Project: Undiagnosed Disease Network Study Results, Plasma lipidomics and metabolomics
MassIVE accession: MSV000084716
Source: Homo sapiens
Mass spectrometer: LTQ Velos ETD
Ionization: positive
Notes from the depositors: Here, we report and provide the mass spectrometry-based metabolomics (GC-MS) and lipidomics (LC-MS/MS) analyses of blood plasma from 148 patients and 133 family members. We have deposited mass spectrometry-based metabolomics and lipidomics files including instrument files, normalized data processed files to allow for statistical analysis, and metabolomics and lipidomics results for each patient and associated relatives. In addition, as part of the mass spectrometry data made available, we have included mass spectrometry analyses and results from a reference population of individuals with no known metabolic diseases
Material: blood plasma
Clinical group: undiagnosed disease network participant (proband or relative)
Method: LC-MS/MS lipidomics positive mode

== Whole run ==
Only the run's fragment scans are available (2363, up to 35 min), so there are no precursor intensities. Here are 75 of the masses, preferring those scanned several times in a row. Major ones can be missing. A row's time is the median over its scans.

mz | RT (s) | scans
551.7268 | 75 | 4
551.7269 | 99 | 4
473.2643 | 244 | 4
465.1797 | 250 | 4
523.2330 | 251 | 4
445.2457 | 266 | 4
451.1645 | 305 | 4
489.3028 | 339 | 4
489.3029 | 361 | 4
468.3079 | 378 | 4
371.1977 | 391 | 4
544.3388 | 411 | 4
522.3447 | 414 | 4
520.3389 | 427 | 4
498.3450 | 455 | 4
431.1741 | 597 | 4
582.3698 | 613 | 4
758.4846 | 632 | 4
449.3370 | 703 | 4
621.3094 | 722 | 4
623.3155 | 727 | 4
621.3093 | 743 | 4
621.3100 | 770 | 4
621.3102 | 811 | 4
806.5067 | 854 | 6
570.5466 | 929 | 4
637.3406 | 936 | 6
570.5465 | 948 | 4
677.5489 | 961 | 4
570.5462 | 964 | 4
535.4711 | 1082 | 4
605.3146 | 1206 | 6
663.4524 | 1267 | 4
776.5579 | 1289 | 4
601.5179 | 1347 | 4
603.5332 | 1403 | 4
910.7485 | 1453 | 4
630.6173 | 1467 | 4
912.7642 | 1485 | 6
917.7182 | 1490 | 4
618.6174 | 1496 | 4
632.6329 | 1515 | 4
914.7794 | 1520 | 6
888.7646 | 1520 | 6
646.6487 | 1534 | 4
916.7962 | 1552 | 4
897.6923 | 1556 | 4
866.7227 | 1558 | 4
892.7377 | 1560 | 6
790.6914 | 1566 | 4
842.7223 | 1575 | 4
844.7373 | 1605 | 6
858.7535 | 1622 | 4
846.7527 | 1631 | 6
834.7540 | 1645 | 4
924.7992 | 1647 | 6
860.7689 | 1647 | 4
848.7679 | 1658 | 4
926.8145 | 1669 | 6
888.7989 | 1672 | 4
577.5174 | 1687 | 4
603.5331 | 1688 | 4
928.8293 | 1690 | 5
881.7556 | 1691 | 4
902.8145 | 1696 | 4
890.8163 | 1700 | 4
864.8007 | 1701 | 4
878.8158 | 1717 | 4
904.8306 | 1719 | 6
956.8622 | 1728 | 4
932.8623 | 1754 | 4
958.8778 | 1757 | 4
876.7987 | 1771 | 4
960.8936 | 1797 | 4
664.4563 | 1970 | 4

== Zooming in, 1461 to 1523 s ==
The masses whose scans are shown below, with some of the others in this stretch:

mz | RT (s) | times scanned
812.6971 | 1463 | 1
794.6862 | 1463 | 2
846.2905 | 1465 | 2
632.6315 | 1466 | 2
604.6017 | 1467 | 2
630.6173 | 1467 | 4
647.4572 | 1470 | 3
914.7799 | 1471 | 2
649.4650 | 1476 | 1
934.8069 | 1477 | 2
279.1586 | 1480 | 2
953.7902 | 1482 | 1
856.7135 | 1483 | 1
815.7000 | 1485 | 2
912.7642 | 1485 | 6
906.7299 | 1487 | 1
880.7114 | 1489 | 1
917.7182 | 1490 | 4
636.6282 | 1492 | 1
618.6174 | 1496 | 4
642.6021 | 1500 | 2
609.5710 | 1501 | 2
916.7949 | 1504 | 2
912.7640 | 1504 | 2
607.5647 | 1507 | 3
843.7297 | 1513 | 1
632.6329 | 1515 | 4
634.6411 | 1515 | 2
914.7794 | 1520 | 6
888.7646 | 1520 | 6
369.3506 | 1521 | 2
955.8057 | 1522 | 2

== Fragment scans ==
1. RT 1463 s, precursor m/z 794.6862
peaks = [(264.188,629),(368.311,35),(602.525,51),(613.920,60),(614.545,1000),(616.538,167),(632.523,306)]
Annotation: Ion formula C48H92NO7+; adduct and structure open. This scan alone may not settle the call.

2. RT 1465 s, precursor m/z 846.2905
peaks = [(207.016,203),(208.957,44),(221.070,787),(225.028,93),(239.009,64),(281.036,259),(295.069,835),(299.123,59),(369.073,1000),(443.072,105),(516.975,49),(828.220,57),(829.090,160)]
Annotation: Likely siloxane background ion. This scan alone may not settle the call.

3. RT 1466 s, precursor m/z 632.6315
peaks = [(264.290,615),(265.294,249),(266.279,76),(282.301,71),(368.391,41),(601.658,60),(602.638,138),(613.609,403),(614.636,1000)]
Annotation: Ion formula C42H82NO2+; adduct and structure open. This scan alone may not settle the call. Some main peaks are unassigned, so the spectrum may be mixed.

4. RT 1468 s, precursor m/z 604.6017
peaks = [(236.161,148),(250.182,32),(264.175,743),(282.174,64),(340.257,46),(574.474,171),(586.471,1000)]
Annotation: Ion formula C40H78NO2+; adduct and structure open. This scan alone may not settle the call. Some main peaks are unassigned, so the spectrum may be mixed.

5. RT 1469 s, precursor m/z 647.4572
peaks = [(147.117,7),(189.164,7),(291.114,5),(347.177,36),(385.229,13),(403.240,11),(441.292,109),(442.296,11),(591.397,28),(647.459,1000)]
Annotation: [M+H]+ of C42H63O3P; best candidate, uncertain: Irgafos 168, CC(C)(C)c1ccc(OP(Oc2ccc(C(C)(C)C)cc2C(C)(C)C)Oc2ccc(C(C)(C)C)cc2C(C)(C)C)c(C(C)(C)C)c1. Class: Benzene and substituted derivatives.
Structure candidates for C42H63O3P [M+H]+, most likely first: Irgafos 168, CC(C)(C)c1ccc(OP(Oc2ccc(C(C)(C)C)cc2C(C)(C)C)Oc2ccc(C(C)(C)C)cc2C(C)(C)C)c(C(C)(C)C)c1 61% | tris(3,5-ditert-butylphenyl) phosphite, CC(C)(C)c1cc(OP(Oc2cc(C(C)(C)C)cc(C(C)(C)C)c2)Oc2cc(C(C)(C)C)cc(C(C)(C)C)c2)cc(C(C)(C)C)c1 7% | none of these 32%
Peak formulas, by exact mass: 147.117 = C11H15+ | 189.164 = C14H21+ | 291.114 = C16H20O3P+ | 347.177 = C20H28O3P+ | 403.240 = C24H36O3P+ | 591.397 = C38H56O3P+ (C4H8 lost) | 647.459 = precursor

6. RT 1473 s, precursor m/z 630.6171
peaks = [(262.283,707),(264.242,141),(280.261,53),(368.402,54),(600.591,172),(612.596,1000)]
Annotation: Ion formula probably C42H80NO2+. This scan alone may not settle the call. Some main peaks are unassigned, so the spectrum may be mixed.

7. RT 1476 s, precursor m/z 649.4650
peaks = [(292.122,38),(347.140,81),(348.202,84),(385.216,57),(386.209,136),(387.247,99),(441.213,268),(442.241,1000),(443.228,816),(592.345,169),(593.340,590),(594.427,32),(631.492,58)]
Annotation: Ion formula probably C42H64O3P+. What was isolated is the M+2 isotope of that ion.

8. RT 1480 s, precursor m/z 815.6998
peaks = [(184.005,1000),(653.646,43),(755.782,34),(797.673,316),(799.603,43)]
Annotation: Ion formula probably C47H96N2O6P+. This scan alone may not settle the call. Some main peaks are unassigned, so the spectrum may be mixed.

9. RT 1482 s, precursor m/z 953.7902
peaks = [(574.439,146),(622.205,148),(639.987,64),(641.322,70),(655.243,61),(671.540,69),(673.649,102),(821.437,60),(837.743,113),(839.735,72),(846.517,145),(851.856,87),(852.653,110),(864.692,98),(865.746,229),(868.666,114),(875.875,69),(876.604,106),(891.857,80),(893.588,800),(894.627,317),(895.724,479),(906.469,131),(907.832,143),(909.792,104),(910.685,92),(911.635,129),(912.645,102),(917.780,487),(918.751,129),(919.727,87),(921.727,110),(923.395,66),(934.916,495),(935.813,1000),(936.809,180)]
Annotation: Ion formula probably C59H105N2O7+. This ion alone may not settle the call.

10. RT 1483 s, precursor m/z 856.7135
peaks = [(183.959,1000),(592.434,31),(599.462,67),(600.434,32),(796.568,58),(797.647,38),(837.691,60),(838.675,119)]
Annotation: Ion formula probably C50H99NO7P+. This scan alone may not settle the call. Some main peaks are unassigned, so the spectrum may be mixed.

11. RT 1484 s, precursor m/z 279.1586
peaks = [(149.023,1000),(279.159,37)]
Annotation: C16H23O4+; most likely C16H22O4 as [M+H]+. No structure assigned. Class: Benzene and substituted derivatives.
Structure candidates for C16H22O4 [M+H]+, most likely first: Dibutyl phthalate, CCCCOC(=O)c1ccccc1C(=O)OCCCC 29% | Diisobutyl phthalate, CC(C)COC(=O)c1ccccc1C(=O)OCC(C)C 8% | Octyl hydrogen phthalate, CCCCCCCCOC(=O)c1ccccc1C(=O)O 7% | none of these 56%
Peak formulas, by exact mass: 149.023 = C8H5O3+ | 279.159 = precursor

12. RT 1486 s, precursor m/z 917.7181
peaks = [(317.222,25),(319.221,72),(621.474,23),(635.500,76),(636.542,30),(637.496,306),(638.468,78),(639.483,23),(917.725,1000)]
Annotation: Ion formula probably C57H98NaO7+. This scan alone may not settle the call.

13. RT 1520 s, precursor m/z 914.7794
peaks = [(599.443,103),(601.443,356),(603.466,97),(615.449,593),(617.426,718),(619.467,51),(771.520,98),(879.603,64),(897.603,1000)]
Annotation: Ion formula C57H104NO7+; adduct and structure open. This scan alone may not settle the call.

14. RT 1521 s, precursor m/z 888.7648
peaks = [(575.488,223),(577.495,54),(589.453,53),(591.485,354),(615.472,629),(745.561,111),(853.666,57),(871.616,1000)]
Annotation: Ion formula C55H102NO7+; adduct and structure open. This scan alone may not settle the call. Some main peaks are unassigned, so the spectrum may be mixed.

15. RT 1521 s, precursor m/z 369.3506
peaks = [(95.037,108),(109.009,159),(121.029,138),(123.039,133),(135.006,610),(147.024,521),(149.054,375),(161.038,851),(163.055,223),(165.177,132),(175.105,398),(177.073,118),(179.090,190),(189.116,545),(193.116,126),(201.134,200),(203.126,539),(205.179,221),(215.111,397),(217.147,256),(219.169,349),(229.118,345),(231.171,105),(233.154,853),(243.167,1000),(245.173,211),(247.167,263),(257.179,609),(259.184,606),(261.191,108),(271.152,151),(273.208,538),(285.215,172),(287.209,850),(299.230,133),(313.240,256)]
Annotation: Ion formula probably C27H45+. This scan alone may not settle the call. Some main peaks are unassigned, so the spectrum may be mixed.

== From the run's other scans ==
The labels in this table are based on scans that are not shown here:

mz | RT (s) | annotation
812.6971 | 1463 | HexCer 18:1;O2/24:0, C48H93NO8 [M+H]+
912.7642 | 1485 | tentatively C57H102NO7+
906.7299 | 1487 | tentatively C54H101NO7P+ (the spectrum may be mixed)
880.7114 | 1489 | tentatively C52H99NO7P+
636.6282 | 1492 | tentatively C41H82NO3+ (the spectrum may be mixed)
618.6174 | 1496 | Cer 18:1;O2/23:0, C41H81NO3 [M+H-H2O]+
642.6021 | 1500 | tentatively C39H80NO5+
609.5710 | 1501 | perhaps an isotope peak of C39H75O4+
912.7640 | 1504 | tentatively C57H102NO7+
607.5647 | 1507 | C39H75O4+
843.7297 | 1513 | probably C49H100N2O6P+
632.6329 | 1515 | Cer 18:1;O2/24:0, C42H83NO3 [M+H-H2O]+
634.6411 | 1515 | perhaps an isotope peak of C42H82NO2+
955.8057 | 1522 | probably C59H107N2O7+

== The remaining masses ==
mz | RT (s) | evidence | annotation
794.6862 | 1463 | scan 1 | probably C48H92NO7+
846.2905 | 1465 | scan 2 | probably a siloxane background ion
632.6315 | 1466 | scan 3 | probably C42H82NO2+ (the spectrum may be mixed)
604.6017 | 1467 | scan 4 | probably C40H78NO2+ (the spectrum may be mixed)
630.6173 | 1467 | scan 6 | tentatively C42H80NO2+ (the spectrum may be mixed)
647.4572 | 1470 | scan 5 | tentatively Irgafos 168, C42H63O3P [M+H]+, usually a lab contaminant
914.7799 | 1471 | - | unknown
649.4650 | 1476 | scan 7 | perhaps an isotope peak of C42H64O3P+
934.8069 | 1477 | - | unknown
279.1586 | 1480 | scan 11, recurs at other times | probably C16H22O4 [M+H]+ (perhaps background, or a peak's tail)
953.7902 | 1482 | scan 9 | tentatively C59H105N2O7+
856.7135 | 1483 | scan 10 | tentatively C50H99NO7P+ (the spectrum may be mixed)
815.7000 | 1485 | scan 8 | tentatively C47H96N2O6P+ (the spectrum may be mixed)
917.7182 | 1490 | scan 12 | tentatively C57H98NaO7+
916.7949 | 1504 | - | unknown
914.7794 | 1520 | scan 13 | probably C57H104NO7+
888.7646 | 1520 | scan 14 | probably C55H102NO7+ (the spectrum may be mixed)
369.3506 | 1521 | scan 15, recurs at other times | tentatively C27H45+ (the spectrum may be mixed) (perhaps background, or a peak's tail)